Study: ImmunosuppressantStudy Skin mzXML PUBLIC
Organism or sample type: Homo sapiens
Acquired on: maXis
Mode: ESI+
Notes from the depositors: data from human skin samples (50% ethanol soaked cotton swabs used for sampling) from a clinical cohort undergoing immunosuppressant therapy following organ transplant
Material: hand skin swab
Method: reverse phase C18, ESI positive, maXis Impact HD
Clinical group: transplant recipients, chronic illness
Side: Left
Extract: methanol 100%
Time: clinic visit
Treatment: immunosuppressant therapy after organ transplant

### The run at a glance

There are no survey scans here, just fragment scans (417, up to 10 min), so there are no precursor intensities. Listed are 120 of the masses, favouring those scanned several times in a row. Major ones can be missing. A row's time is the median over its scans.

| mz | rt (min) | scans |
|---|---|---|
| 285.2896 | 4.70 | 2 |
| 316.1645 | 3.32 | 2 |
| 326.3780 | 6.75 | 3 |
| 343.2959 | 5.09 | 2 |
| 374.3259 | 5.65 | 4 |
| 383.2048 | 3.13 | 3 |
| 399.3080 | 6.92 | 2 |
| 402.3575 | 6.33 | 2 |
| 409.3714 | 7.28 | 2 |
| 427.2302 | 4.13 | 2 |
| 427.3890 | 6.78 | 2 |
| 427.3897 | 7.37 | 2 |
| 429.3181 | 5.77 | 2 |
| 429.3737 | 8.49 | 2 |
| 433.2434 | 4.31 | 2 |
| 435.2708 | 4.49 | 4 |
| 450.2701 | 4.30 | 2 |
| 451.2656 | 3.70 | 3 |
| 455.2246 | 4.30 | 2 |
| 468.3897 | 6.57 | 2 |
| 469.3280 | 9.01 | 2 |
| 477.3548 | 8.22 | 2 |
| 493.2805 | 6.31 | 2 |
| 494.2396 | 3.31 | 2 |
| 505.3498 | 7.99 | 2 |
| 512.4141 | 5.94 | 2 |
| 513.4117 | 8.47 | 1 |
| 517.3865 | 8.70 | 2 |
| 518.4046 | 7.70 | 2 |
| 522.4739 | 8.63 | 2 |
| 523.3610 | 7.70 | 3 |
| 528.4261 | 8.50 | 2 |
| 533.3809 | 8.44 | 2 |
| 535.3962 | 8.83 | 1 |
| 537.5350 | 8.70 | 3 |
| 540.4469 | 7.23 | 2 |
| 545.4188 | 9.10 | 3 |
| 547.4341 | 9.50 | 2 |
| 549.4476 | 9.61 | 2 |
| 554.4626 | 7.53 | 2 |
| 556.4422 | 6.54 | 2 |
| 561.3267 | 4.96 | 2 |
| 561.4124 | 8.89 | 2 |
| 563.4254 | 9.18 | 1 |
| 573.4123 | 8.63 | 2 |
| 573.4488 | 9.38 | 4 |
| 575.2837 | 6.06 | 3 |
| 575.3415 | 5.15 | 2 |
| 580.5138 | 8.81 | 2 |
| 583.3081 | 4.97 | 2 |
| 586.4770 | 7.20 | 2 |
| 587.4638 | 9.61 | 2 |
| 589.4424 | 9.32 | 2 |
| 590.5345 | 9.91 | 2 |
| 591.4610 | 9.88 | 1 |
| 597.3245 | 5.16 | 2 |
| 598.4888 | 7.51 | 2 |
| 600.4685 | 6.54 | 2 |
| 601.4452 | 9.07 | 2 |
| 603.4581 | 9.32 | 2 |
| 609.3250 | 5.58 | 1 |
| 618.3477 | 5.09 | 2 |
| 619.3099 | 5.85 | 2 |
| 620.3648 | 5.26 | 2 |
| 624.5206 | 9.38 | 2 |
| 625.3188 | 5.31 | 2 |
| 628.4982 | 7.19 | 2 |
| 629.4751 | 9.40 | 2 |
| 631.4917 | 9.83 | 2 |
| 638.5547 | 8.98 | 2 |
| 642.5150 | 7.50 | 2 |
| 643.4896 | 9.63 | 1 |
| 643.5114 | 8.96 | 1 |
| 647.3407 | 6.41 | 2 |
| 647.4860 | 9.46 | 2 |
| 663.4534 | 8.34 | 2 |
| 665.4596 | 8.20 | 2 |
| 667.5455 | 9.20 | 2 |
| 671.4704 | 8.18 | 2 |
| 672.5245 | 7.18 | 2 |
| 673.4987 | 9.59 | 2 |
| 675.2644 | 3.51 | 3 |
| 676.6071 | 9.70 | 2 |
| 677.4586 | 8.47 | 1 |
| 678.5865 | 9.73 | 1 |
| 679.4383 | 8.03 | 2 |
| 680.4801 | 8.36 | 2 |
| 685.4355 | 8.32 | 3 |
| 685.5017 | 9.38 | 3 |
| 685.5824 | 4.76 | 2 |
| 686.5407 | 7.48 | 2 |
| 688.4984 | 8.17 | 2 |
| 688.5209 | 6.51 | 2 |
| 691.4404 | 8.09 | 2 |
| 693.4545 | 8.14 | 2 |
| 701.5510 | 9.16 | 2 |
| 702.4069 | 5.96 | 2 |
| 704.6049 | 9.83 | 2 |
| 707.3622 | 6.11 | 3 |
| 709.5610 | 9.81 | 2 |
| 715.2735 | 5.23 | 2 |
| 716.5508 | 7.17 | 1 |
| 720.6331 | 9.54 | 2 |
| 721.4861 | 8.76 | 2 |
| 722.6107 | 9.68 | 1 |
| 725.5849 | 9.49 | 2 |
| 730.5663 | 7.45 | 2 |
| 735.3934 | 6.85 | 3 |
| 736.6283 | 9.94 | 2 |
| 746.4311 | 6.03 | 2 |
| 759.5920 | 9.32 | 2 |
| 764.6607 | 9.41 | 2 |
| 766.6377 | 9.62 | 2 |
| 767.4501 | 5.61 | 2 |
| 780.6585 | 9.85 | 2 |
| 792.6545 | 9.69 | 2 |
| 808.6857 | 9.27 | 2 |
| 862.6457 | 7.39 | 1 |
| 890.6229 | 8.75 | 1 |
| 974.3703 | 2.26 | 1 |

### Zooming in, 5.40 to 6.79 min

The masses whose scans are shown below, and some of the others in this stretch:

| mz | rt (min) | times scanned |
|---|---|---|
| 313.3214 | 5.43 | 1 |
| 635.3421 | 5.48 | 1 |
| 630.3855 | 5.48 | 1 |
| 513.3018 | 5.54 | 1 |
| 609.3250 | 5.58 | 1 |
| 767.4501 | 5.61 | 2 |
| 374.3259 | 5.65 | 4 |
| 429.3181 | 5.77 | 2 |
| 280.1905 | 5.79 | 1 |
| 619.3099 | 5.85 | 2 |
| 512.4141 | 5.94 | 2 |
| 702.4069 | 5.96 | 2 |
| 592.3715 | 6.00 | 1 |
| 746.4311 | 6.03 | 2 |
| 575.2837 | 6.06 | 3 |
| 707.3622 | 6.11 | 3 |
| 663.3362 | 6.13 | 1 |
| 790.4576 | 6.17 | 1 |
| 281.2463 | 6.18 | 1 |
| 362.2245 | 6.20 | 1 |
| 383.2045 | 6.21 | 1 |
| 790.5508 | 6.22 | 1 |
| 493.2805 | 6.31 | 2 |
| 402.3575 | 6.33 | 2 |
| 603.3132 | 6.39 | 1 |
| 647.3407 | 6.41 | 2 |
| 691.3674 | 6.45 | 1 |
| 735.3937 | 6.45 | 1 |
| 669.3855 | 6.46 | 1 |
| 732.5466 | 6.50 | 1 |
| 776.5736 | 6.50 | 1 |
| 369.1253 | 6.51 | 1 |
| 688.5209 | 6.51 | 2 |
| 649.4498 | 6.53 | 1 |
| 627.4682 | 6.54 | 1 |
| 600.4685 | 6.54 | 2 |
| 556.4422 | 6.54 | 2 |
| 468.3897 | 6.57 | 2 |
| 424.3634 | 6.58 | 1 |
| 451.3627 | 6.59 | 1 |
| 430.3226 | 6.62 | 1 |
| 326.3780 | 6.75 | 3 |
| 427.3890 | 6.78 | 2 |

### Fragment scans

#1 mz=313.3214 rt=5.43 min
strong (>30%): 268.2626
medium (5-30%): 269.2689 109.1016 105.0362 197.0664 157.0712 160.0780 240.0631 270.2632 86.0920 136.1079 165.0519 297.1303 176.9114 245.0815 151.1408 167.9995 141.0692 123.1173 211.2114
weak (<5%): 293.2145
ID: C19H41N2O+; most likely C19H40N2O as [M+H]+. No structure assigned.
Peak formulas, by exact mass:
  268.2626 = C17H34NO+ loss of C2H7N
  123.1173 = C9H15+
  109.1016 = C8H13+

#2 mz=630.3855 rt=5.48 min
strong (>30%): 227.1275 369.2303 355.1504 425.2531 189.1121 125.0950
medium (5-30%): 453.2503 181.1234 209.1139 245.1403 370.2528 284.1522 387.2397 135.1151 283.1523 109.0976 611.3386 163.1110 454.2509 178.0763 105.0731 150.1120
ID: Fragments with one fitting formula: 150.1120 C6H16NO3+. No confident formula. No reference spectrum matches.

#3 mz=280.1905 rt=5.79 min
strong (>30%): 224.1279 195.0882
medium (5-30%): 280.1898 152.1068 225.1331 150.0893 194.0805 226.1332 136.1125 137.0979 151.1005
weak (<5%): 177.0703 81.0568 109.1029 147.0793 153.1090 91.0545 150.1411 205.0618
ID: C16H26NO3+; most likely C16H25NO3 as [M+H]+. No structure assigned.
Peak formulas, by exact mass:
  280.1898 = C16H26NO3+ precursor
  224.1279 = C12H18NO3+ loss of C4H8
  195.0882 = C10H13NO3+•
  194.0805 = C10H12NO3+ loss of C6H14
  152.1068 = C9H14NO+
  136.1125 = C9H14N+
  91.0545 = C7H7+

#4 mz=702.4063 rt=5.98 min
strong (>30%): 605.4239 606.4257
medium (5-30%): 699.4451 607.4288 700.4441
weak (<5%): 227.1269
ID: Tentative composition C30H65NNaO13S+. Another ion of the same compound would help confirm this.
Peak formulas, by exact mass:
  605.4239 = C30H62NaO10+ loss of H3NO3S

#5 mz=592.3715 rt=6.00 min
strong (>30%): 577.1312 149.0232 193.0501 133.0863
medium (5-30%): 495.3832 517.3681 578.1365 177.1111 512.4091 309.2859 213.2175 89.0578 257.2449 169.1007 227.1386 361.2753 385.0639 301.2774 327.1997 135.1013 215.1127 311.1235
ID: Tentative composition C26H58NO11S+. This scan alone may not settle the call. Much of the strong signal is not assigned to this ion.

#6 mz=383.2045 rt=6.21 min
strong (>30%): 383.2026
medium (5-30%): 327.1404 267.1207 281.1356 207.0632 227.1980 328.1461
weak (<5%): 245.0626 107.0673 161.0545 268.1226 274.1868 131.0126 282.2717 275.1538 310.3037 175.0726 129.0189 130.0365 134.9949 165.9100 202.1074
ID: [M+Na]+ of C18H32O7; best candidate, uncertain: Tributyl citrate, CCCCOC(=O)CC(O)(CC(=O)OCCCC)C(=O)OCCCC.

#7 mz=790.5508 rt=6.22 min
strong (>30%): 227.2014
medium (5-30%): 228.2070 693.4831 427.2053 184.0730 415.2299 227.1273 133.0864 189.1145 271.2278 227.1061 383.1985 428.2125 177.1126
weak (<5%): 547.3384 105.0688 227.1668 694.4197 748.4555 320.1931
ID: Tentatively CCCCCCCCCCCC(=O)OCCOCCOCCOCCOCCOCCOCCOCCOCCOCCOCCOCCOCCO or a related isomer (C38H76O15, [M+NH4]+). Class: Fatty Acyls. This scan alone may not settle the call.
Peak formulas, by exact mass:
  693.4831 = C36H69O12+
  428.2125 = C17H34NO11+
  383.1985 = C27H27O2+
  271.2278 = C16H31O3+
  227.2014 = C14H27O2+
  227.1273 = C12H19O4+
  227.1061 = C15H15O2+
  177.1126 = C8H17O4+
  133.0864 = C6H13O3+

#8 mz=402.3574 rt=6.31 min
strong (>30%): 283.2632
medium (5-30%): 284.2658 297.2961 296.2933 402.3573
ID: Tentatively 2-hexadecanoyloxyethyl-bis(2-hydroxyethyl)-methylazanium, CCCCCCCCCCCCCCCC(=O)OCC[N+](C)(CCO)CCO or a related isomer (C23H48NO4, [M]+).
Peak formulas, by exact mass:
  402.3573 = C23H48NO4+ precursor
  296.2933 = C19H38NO+
  283.2632 = C18H35O2+

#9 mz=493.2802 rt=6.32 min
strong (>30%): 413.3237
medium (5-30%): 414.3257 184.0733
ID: C22H46NaO8S+; most likely C22H46O8S as [M+Na]+. No structure assigned. Class: Organic sulfuric acids and derivatives. This scan alone may not settle the call.
Ranked candidates for C22H46O8S [M+Na]+:
  CCCCCCCCCCCCCCOCCOCCOCCOCCOS(=O)(=O)O 36%
  none of these 64%
Peak formulas, by exact mass:
  413.3237 = C22H46NaO5+ loss of SO3

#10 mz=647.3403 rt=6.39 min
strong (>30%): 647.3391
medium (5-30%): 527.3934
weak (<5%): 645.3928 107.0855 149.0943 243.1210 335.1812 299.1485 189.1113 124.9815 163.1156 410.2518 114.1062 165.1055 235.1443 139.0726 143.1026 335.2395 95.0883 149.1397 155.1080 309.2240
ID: Tentative composition C33H52NaO11+.

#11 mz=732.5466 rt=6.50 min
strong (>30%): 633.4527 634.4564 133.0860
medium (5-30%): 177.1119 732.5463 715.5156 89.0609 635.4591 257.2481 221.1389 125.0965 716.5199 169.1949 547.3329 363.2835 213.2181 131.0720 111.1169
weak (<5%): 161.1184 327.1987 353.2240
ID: Tentative composition C36H78NO13+.

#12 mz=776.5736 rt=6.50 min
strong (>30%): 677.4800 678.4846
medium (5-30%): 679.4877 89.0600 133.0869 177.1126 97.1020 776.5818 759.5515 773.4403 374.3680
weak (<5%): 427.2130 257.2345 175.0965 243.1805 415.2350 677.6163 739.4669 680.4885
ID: Tentative composition C38H82NO14+. Class: Organooxygen compounds. This scan alone may not settle the call.
Peak formulas, by exact mass:
  776.5818 = C38H82NO14+ precursor
  759.5515 = C38H79O14+ loss of NH3
  677.4800 = C36H69O11+
  177.1126 = C8H17O4+
  175.0965 = C8H15O4+
  133.0869 = C6H13O3+
  97.1020 = C7H13+
  89.0600 = C4H9O2+

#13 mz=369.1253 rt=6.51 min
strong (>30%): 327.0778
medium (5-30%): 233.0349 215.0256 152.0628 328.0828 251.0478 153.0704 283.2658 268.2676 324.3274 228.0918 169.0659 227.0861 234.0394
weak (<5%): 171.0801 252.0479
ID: The ion is C21H22O4P+. Class: Organic phosphoric acids and derivatives.
Peak formulas, by exact mass:
  327.0778 = C18H16O4P+ loss of C3H6
  233.0349 = C12H10O3P+
  227.0861 = C18H11+
  171.0801 = C12H11O+
  169.0659 = C12H9O+
  153.0704 = C12H9+
  152.0628 = C12H8+•

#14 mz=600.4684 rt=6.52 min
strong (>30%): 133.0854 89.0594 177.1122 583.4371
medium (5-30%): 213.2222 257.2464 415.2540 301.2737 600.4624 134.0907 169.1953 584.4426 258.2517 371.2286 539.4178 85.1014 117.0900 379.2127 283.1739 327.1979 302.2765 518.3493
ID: [M+NH4]+ of C30H62O10. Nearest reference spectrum Polidocanol, C(COCCOCCOCCOCCO)OCCOCCOCCOCCOCCCCCCCCCCCC; the fit is partial, so an isomer is as likely. The spectrum does not place double bonds or branches. Compound class: Organic oxygen compounds / Organooxygen compounds.
Peak formulas, by exact mass:
  600.4624 = C30H66NO10+ precursor
  415.2540 = C18H39O10+
  371.2286 = C16H35O9+
  301.2737 = C18H37O3+
  283.1739 = C12H27O7+
  257.2464 = C16H33O2+
  213.2222 = C14H29O+
  177.1122 = C8H17O4+
  169.1953 = C12H25+
  133.0854 = C6H13O3+
  89.0594 = C4H9O2+
  85.1014 = C6H13+

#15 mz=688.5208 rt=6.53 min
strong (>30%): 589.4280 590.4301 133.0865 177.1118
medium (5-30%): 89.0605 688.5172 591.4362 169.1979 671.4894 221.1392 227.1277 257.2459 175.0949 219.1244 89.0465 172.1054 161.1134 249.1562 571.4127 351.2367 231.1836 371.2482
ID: The ion is C34H74NO12+. Class: Organooxygen compounds.
Peak formulas, by exact mass:
  688.5172 = C34H74NO12+ precursor
  589.4280 = C32H61O9+
  351.2367 = C17H35O7+
  227.1277 = C12H19O4+
  221.1392 = C10H21O5+
  177.1118 = C8H17O4+
  133.0865 = C6H13O3+
  89.0605 = C4H9O2+

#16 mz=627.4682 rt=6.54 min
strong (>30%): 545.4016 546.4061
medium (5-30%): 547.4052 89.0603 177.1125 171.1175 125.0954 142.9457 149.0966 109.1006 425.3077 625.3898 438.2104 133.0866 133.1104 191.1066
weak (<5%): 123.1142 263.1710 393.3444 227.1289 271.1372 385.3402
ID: Fragments with one fitting formula: 171.1175 C13H15+, 149.0966 C10H13O+, 133.0866 C6H13O3+, 109.1006 C8H13+, 89.0603 C4H9O2+. No confident formula. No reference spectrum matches.

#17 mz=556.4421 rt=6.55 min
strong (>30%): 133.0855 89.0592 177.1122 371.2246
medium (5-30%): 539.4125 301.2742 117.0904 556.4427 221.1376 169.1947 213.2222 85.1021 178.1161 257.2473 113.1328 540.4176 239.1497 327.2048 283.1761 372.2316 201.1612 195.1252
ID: Tentatively Octaethylene glycol monododecyl ether, CCCCCCCCCCCCOCCOCCOCCOCCOCCOCCOCCOCCO or a related isomer (C28H58O9, [M+NH4]+). Class: Organooxygen compounds.
Peak formulas, by exact mass:
  556.4427 = C28H62NO9+ precursor
  539.4125 = C28H59O9+ loss of NH3
  301.2742 = C18H37O3+
  283.1761 = C12H27O7+
  257.2473 = C16H33O2+
  239.1497 = C10H23O6+
  221.1376 = C10H21O5+
  213.2222 = C14H29O+
  177.1122 = C8H17O4+
  169.1947 = C12H25+
  133.0855 = C6H13O3+
  117.0904 = C6H13O2+
  113.1328 = C8H17+
  89.0592 = C4H9O2+
  85.1021 = C6H13+

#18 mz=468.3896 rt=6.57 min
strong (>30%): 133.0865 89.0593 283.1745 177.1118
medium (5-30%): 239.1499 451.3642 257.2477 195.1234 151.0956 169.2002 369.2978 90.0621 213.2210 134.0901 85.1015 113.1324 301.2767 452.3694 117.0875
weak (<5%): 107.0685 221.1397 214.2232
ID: C24H54NO7+; most likely C24H50O7 as [M+NH4]+. No structure assigned. Class: Organooxygen compounds.
Ranked candidates for C24H50O7 [M+NH4]+:
  Hexaethylene glycol monododecyl ether, CCCCCCCCCCCCOCCOCCOCCOCCOCCOCCO 38%
  CCCCCCCCCCC(C)OCCOCCOCCOCCOCCOCCO (in silico) 5%
  none of these 57%
Peak formulas, by exact mass:
  451.3642 = C24H51O7+ loss of NH3
  369.2978 = C22H41O4+
  283.1745 = C12H27O7+
  257.2477 = C16H33O2+
  239.1499 = C10H23O6+
  213.2210 = C14H29O+
  195.1234 = C8H19O5+
  151.0956 = C6H15O4+
  113.1324 = C8H17+
  85.1015 = C6H13+

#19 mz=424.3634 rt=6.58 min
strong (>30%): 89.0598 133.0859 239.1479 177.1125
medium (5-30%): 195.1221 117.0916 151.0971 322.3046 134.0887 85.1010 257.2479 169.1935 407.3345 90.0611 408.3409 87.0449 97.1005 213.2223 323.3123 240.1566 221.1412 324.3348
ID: Likely Laureth-5, CCCCCCCCCCCCOCCOCCOCCOCCOCCO or a close isomer (C22H46O6, [M+NH4]+). Class: Organooxygen compounds.
Peak formulas, by exact mass:
  407.3345 = C22H47O6+ loss of NH3
  239.1479 = C10H23O6+
  213.2223 = C14H29O+
  195.1221 = C8H19O5+
  151.0971 = C6H15O4+
  117.0916 = C6H13O2+
  97.1005 = C7H13+
  87.0449 = C4H7O2+
  85.1010 = C6H13+

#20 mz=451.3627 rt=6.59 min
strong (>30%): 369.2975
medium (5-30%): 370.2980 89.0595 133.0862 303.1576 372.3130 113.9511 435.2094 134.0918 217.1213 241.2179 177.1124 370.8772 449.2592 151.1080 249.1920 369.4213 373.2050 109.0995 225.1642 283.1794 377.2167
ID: Comes out with scan 18, and the two masses fit one molecule, C24H50O7, as [M+NH4]+ there and [M+H]+ here. So this ion is probably C24H51O7+.

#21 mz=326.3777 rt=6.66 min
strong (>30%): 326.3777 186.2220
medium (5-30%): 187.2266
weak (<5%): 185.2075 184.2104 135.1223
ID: Likely Didecyl-dimethylammonium, CCCCCCCCCC[N+](C)(C)CCCCCCCCCC or a close isomer (C22H48N, [M]+). Class: Organonitrogen compounds. This scan alone may not settle the call.
Ranked candidates for C22H48N [M]+:
  Didecyl-dimethylammonium, CCCCCCCCCC[N+](C)(C)CCCCCCCCCC 27%
  none of these 73%
Peak formulas, by exact mass:
  326.3777 = C22H48N+ precursor
  186.2220 = C12H28N+

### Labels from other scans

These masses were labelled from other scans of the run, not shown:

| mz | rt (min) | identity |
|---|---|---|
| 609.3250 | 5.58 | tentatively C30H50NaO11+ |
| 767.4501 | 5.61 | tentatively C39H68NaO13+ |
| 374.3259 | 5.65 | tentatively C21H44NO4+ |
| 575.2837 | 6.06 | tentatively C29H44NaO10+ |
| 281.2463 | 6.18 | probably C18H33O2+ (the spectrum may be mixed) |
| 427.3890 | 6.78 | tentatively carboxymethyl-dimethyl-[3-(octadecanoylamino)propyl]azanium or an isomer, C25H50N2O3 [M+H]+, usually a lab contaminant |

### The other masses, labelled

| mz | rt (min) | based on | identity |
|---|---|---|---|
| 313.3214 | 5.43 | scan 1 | probably C19H40N2O [M+H]+ |
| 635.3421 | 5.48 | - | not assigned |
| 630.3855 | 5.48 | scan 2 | not assigned |
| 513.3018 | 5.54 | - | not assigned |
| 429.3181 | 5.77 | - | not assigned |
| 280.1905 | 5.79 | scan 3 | probably C16H25NO3 [M+H]+ |
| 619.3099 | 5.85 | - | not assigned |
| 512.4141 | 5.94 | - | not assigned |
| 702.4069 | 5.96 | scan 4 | tentatively C30H65NNaO13S+ |
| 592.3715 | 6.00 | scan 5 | tentatively C26H58NO11S+ (the spectrum may be mixed) |
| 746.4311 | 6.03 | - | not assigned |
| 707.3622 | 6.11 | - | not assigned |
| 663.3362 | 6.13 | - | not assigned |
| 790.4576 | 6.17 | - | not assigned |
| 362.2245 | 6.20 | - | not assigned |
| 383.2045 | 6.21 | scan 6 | tentatively Tributyl citrate, C18H32O7 [M+Na]+, usually a lab contaminant |
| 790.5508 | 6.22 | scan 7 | tentatively CCCCCCCCCCCC(=O)OCCOCCOCCOCCOCCOCCOCCOCCOCCOCCOCCOCCOCCO or an isomer, C38H76O15 [M+NH4]+, usually a lab contaminant |
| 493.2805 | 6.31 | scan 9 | probably C22H46O8S [M+Na]+ |
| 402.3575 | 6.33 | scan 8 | tentatively 2-hexadecanoyloxyethyl-bis(2-hydroxyethyl)-methylazanium or an isomer, C23H48NO4 [M]+, usually a lab contaminant |
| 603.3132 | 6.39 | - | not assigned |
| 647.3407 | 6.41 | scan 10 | tentatively C33H52NaO11+ |
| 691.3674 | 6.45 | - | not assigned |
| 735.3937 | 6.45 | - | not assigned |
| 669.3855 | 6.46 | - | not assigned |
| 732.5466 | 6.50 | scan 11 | tentatively C36H78NO13+ |
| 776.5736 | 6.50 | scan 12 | tentatively C38H82NO14+ |
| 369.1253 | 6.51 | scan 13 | C21H22O4P+ |
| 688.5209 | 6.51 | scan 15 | C34H74NO12+ |
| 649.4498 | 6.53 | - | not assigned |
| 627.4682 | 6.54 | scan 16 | not assigned |
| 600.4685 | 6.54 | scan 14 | tentatively Polidocanol or an isomer, C30H62O10 [M+NH4]+, usually a lab contaminant |
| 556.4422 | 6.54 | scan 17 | tentatively Octaethylene glycol monododecyl ether or an isomer, C28H58O9 [M+NH4]+, usually a lab contaminant |
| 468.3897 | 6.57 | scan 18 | probably C24H50O7 [M+NH4]+ |
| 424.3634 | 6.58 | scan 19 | likely Laureth-5 or an isomer, C22H46O6 [M+NH4]+, usually a lab contaminant |
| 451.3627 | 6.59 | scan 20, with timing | probably [M+H]+ of the molecule that gives 468.3897 (C24H50O7) |
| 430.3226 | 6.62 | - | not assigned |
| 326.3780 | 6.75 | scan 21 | likely Didecyl-dimethylammonium or an isomer, C22H48N [M]+, usually a lab contaminant |

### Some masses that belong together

- At 6.57 min, 2 masses probably come from one molecule, C24H50O7: 468.3897 [M+NH4]+ and 451.3627 [M+H]+.